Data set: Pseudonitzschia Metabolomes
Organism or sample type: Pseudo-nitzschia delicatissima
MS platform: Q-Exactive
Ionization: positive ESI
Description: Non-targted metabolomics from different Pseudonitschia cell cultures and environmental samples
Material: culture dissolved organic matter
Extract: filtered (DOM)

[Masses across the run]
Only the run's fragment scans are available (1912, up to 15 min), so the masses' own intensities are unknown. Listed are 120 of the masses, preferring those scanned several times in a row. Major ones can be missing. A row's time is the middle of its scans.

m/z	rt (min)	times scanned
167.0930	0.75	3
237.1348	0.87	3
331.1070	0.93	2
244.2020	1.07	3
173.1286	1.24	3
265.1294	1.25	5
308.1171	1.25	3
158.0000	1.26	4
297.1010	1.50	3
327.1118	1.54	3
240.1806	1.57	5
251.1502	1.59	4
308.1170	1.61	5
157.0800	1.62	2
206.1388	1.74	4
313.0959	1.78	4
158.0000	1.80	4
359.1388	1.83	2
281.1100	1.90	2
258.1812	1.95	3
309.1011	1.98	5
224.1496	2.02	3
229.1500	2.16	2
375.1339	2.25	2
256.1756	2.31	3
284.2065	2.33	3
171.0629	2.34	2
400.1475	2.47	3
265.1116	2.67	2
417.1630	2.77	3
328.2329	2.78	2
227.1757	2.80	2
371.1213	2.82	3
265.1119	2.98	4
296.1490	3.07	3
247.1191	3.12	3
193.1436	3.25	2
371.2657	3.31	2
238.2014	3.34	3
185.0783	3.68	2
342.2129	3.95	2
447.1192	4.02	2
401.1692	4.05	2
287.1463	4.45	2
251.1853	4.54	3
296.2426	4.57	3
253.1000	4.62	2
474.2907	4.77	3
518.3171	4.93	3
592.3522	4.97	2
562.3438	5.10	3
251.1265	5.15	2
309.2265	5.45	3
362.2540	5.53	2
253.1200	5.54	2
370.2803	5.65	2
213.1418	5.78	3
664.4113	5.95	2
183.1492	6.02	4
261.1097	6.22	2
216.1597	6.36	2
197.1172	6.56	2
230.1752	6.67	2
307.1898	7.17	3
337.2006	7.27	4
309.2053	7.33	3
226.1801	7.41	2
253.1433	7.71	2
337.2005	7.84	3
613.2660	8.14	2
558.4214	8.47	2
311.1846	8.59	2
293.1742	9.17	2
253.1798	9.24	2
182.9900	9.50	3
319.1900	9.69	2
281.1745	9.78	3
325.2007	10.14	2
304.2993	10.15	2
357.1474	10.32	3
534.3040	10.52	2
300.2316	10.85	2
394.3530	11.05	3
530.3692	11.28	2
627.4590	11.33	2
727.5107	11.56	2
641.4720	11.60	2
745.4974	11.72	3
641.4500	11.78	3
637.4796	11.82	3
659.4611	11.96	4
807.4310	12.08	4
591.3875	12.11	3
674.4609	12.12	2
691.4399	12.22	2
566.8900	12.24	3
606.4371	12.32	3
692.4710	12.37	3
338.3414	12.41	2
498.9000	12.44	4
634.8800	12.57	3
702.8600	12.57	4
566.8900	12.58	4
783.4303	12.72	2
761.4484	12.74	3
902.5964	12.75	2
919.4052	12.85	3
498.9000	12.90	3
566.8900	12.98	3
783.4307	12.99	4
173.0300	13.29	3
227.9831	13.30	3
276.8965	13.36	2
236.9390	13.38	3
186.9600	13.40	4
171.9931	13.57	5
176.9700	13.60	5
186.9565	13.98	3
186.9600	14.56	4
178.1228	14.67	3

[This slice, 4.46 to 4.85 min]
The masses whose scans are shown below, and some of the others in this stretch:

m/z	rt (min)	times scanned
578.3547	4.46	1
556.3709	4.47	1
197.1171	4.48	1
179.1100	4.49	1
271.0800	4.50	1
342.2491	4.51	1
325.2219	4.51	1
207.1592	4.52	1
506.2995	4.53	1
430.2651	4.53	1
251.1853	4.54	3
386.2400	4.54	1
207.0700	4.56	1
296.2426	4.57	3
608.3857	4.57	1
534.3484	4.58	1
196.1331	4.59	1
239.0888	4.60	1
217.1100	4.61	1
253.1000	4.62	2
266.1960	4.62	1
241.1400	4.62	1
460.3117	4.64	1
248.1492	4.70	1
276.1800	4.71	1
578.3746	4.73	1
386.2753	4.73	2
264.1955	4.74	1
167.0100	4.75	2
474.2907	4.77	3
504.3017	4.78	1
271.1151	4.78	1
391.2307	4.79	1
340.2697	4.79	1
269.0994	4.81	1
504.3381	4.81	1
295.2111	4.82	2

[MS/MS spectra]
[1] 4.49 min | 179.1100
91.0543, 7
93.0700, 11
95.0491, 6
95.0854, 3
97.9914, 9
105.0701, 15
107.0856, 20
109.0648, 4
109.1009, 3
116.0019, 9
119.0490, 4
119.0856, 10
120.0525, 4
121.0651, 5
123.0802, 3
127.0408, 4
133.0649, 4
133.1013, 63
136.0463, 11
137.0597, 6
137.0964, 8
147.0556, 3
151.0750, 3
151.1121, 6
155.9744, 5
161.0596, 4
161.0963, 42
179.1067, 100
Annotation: Unknown.

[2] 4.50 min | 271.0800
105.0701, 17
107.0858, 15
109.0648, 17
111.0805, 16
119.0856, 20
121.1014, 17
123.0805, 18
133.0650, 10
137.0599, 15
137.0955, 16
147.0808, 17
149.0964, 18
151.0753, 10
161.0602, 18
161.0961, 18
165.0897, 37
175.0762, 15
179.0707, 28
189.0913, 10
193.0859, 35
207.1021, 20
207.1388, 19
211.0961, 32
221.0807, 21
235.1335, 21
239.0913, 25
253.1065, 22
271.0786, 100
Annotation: Fragments with one fitting formula: 123.0805 C8H11O+, 119.0856 C9H11+, 111.0805 C7H11O+, 109.0648 C7H9O+, 107.0858 C8H11+, 105.0701 C8H9+.

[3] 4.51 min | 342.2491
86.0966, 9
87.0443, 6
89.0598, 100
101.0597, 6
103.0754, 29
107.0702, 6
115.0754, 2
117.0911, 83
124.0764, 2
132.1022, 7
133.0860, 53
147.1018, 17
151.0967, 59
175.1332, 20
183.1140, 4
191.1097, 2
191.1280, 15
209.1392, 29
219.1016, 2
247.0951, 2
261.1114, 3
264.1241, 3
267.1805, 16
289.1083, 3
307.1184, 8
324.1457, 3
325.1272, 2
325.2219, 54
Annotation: Ion C15H36NO7+, likely [M+NH4]+ of C15H32O7; structure open. Confidence 0.90. Likely class: Organooxygen compounds.
Peak formulas, by exact mass:
- 87.0443 C4H7O2+
- 89.0598 C4H9O2+
- 101.0597 C5H9O2+
- 103.0754 C5H11O2+
- 107.0702 C4H11O3+
- 117.0911 C6H13O2+
- 133.0860 C6H13O3+
- 147.1018 C7H15O3+
- 151.0967 C6H15O4+
- 175.1332 C9H19O3+
- 209.1392 C9H21O5+
- 267.1805 C12H27O6+
- 325.2219 C15H33O7+

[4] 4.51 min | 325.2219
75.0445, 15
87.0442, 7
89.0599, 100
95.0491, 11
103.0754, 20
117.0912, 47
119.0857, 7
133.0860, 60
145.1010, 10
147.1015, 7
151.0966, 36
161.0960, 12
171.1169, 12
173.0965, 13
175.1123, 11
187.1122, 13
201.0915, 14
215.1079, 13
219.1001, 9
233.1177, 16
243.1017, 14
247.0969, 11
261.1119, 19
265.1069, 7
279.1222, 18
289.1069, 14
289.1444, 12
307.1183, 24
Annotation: Comes out with scan 3, and together they fit one molecule, C15H32O7, as [M+NH4]+ there and [M+H]+ here. The ion is then C15H33O7+.
Peak formulas, by exact mass:
- 75.0445 C3H7O2+
- 87.0442 C4H7O2+
- 89.0599 C4H9O2+
- 95.0491 C6H7O+
- 103.0754 C5H11O2+
- 117.0912 C6H13O2+
- 119.0857 C9H11+
- 133.0860 C6H13O3+
- 145.1010 C11H13+
- 147.1015 C7H15O3+
- 151.0966 C6H15O4+
- 161.0960 C11H13O+
- 171.1169 C13H15+
- 173.0965 C12H13O+
- 175.1123 C12H15O+

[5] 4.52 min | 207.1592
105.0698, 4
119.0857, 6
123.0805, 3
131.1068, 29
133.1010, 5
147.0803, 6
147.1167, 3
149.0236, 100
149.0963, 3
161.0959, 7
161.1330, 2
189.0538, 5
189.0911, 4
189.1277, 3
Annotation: Ion C10H23O4+, likely [M+H]+ of C10H22O4; structure open. Much of the strong signal is not assigned to this ion.

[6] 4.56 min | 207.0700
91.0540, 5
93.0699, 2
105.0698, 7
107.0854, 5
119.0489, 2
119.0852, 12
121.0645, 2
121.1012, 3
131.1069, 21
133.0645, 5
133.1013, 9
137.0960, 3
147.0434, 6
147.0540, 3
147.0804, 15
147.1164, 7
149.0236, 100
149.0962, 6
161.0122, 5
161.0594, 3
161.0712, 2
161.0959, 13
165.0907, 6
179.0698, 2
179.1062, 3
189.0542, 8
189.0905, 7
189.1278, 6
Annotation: Fragments with one fitting formula: 133.1013 C10H13+, 131.1069 C7H15O2+, 119.0852 C9H11+, 105.0698 C8H9+, 91.0540 C7H7+.

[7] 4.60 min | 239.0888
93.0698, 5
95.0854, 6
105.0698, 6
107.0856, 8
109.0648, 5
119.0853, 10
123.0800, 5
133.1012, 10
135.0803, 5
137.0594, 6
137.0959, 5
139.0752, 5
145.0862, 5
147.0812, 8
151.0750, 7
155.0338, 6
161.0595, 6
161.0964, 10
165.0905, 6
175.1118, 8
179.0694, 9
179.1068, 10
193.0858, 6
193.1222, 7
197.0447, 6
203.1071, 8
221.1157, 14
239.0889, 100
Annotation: Composition C10H16NaO5+; not identified further. This ion alone may not settle the call. Confidence 0.97.
Peak formulas, by exact mass:
- 93.0698 C7H9+
- 95.0854 C7H11+
- 105.0698 C8H9+
- 107.0856 C8H11+
- 109.0648 C7H9O+
- 119.0853 C9H11+
- 123.0800 C8H11O+
- 135.0803 C9H11O+
- 137.0594 C8H9O2+
- 137.0959 C9H13O+
- 139.0752 C8H11O2+
- 145.0862 C7H13O3+
- 147.0812 C10H11O+
- 151.0750 C9H11O2+
- 155.0338 C7H7O4+
- 161.0595 C10H9O2+
- 165.0905 C10H13O2+
- 239.0889 precursor

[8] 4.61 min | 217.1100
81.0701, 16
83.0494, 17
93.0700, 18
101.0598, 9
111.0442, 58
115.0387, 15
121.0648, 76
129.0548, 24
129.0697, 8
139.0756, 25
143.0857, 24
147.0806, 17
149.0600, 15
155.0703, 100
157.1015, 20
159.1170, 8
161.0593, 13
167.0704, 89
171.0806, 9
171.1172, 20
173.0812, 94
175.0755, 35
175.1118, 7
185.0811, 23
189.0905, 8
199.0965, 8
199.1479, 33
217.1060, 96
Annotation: Fragments with one fitting formula: 171.1172 C13H15+, 159.1170 C12H15+, 157.1015 C12H13+, 143.0857 C11H11+, 93.0700 C7H9+, 83.0494 C5H7O+, 81.0701 C6H9+.

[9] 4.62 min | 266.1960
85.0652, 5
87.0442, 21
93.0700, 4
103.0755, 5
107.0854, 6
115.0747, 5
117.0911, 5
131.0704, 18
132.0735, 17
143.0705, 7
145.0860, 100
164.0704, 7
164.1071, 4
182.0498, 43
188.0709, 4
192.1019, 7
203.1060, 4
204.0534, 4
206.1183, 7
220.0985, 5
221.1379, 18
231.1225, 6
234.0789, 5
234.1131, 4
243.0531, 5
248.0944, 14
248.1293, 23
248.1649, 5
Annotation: Neutral losses: C2H7N to 221.1379. Fragments with one fitting formula: 103.0755 C5H11O2+.

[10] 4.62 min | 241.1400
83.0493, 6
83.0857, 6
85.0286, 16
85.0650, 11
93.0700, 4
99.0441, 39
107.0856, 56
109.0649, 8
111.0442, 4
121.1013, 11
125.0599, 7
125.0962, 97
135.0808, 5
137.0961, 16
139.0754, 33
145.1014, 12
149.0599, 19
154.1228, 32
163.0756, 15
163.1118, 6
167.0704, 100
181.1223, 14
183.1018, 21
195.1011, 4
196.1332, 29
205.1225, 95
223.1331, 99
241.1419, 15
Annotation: Fragments with one fitting formula: 85.0650 C5H9O+, 83.0857 C6H11+.

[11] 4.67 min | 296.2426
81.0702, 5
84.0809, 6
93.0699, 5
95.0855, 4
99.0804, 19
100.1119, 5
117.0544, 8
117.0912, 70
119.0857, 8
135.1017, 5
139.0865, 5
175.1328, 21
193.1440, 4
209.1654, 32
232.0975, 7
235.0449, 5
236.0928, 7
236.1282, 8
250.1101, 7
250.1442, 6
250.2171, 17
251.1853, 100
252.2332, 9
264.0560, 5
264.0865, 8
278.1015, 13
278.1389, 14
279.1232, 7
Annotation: Tentatively CCOCC(C)OCC(C)OCC(C)OCC(C)O (C14H30O5, [M+NH4]+). This scan alone may not settle the call. Confidence 0.56.
Ranked candidates for C14H30O5 [M+NH4]+:
- CCOCC(C)OCC(C)OCC(C)OCC(C)O 56%
- 2-[2-[2-(2-ethoxypropoxy)propoxy]propoxy]propan-1-ol, CCOC(C)COC(C)COC(C)COC(C)CO 5%
- not listed 39%
Peak formulas, by exact mass:
- 81.0702 C6H9+
- 93.0699 C7H9+
- 95.0855 C7H11+
- 99.0804 C6H11O+
- 117.0544 C5H9O3+
- 117.0912 C6H13O2+
- 119.0857 C9H11+
- 135.1017 C6H15O3+
- 193.1440 C9H21O4+
- 251.1853 C12H27O5+

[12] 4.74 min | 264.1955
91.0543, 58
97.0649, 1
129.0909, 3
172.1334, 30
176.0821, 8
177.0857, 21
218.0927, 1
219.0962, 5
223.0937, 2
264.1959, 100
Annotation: Ion C16H26NO2+, likely [M]+ of C16H26NO2; structure open. Confidence 0.90.
Ranked candidates:
- COC(=O)CCCCC[N+](C)(C)Cc1ccccc1 as [M]+ (in silico) 21%
- methyl 6-[benzyl(ethyl)amino]hexanoate, CCN(CCCCCC(=O)OC)Cc1ccccc1 as [M+H]+ 9%
- not listed 70%
Peak formulas, by exact mass:
- 91.0543 C7H7+
- 129.0909 C7H13O2+
- 172.1334 C9H18NO2+
- 264.1959 precursor

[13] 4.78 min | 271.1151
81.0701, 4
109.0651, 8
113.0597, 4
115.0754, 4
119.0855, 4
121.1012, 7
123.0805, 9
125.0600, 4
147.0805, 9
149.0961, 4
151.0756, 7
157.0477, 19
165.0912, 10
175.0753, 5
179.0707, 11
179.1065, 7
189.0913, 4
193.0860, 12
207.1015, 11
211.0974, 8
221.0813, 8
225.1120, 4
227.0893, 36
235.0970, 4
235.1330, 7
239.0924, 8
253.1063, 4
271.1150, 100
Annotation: Ion C11H20NaO6+, likely [M+Na]+ of C11H20O6; structure open. Confidence 0.76.
Peak formulas, by exact mass:
- 81.0701 C6H9+
- 109.0651 C7H9O+
- 113.0597 C6H9O2+
- 115.0754 C6H11O2+
- 119.0855 C9H11+
- 121.1012 C9H13+
- 123.0805 C8H11O+
- 125.0600 C7H9O2+
- 147.0805 C10H11O+
- 149.0961 C10H13O+
- 151.0756 C9H11O2+
- 157.0477 C5H10NaO4+
- 165.0912 C10H13O2+
- 175.0753 C11H11O2+
- 179.0707 C10H11O3+
- 179.1065 C11H15O2+
- 193.0860 C11H13O3+
- 211.0974 C11H15O4+
- 227.0893 C9H16NaO5+
- 271.1150 precursor

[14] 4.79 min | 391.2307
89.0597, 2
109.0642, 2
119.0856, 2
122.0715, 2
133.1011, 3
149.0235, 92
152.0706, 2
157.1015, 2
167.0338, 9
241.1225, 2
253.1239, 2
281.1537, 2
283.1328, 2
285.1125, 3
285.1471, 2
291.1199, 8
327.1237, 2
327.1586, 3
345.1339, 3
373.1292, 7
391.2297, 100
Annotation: Composition C17H36NaO8+; not identified further. This ion alone may not settle the call.

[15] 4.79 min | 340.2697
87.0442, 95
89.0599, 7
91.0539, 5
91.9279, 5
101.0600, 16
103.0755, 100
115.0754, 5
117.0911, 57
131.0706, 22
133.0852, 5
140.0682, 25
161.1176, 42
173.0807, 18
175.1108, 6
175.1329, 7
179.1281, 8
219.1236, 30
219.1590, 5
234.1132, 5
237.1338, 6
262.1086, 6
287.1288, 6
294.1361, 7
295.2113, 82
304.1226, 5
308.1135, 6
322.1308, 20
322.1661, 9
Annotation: Tentative composition C16H38NO6+. Confidence 0.53.
Peak formulas, by exact mass:
- 87.0442 C4H7O2+
- 89.0599 C4H9O2+
- 91.0539 C7H7+
- 101.0600 C5H9O2+
- 103.0755 C5H11O2+
- 115.0754 C6H11O2+
- 117.0911 C6H13O2+
- 131.0706 C6H11O3+
- 133.0852 C6H13O3+
- 161.1176 C8H17O3+
- 173.0807 C8H13O4+
- 175.1329 C9H19O3+
- 179.1281 C8H19O4+
- 295.2113 C14H31O6+

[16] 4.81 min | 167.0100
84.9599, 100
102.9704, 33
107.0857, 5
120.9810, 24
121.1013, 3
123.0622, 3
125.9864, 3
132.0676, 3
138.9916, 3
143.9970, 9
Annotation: Reads as calcium adduct ion (CaC3H8N2O2Na+). Confidence 0.86.

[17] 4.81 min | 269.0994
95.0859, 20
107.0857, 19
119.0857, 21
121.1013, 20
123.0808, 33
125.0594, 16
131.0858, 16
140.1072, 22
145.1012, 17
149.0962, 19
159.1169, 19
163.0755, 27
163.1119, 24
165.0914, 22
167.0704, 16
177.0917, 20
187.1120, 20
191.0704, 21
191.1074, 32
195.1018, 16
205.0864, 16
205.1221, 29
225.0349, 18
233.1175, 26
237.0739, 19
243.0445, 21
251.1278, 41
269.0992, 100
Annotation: Tentative composition C17H17OS+. This spectrum alone may not be enough to confirm it.

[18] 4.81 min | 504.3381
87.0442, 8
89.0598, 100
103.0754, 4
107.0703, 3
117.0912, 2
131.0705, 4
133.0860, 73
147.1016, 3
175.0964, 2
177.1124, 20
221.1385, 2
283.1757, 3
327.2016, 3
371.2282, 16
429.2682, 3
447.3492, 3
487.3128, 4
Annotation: [M+NH4]+ of C22H46O11; a weak lead is OCCOCCOCCOCCOCCCCOCCOCCOCCOCCOCCO or something close to it. Confidence 0.52. Likely class: Organooxygen compounds.
Peak formulas, by exact mass:
- 87.0442 C4H7O2+
- 89.0598 C4H9O2+
- 103.0754 C5H11O2+
- 133.0860 C6H13O3+
- 177.1124 C8H17O4+
- 371.2282 C16H35O9+

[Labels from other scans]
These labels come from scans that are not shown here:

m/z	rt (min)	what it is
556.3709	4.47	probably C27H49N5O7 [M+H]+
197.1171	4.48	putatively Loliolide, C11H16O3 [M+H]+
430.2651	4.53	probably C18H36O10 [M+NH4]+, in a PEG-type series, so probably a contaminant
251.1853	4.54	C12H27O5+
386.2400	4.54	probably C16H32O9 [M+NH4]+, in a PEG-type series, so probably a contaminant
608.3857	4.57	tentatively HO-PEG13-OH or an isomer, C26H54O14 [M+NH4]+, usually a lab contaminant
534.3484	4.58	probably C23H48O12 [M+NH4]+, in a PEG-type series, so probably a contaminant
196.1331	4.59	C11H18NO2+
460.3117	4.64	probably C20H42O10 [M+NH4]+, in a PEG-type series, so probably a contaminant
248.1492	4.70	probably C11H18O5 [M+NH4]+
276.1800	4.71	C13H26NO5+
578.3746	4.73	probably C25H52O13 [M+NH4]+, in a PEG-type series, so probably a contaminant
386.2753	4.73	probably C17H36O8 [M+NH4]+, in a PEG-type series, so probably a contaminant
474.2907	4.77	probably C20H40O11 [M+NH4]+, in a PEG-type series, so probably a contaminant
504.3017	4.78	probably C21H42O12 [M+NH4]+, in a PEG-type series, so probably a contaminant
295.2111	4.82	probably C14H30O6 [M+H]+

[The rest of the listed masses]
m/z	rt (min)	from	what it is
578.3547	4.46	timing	probably [M+Na]+ of the molecule that gives 556.3709 (C27H49N5O7)
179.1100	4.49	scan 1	unknown
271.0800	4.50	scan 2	unknown
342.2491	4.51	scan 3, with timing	probably [M+NH4]+ of the molecule that gives 325.2219 (C15H32O7)
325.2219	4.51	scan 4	probably C15H32O7 [M+H]+
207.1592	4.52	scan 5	probably C10H22O4 [M+H]+ (the spectrum may be mixed)
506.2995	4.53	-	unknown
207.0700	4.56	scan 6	unknown
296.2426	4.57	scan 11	tentatively CCOCC(C)OCC(C)OCC(C)OCC(C)O, C14H30O5 [M+NH4]+, usually a lab contaminant
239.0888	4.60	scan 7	probably C10H16NaO5+
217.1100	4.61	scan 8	unknown
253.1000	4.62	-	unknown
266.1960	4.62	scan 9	unknown
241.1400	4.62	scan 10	unknown
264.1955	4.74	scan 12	probably C16H26NO2 [M]+
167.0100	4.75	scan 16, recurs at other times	probably a calcium adduct ion (perhaps background, or a peak's tail)
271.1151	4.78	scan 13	probably C11H20O6 [M+Na]+
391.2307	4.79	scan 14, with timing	probably [M+Na]+ of the molecule that gives 386.2753 (C17H36O8), in a PEG-type series, so probably a contaminant
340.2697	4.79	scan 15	tentatively C16H38NO6+
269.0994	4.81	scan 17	tentatively C17H17OS+
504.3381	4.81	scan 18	tentatively OCCOCCOCCOCCOCCCCOCCOCCOCCOCCOCCO or an isomer, C22H46O11 [M+NH4]+, usually a lab contaminant

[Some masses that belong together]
- At 4.47 min, 2 masses probably come from one molecule, C27H49N5O7: 556.3709 [M+H]+ and 578.3547 [M+Na]+.
- At 4.51 min, 2 masses probably come from one molecule, C15H32O7: 325.2219 [M+H]+ and 342.2491 [M+NH4]+.
- At 4.73 min, 2 masses probably come from one molecule, C17H36O8, in a PEG-type series, so probably a contaminant: 386.2753 [M+NH4]+ and 391.2307 [M+Na]+.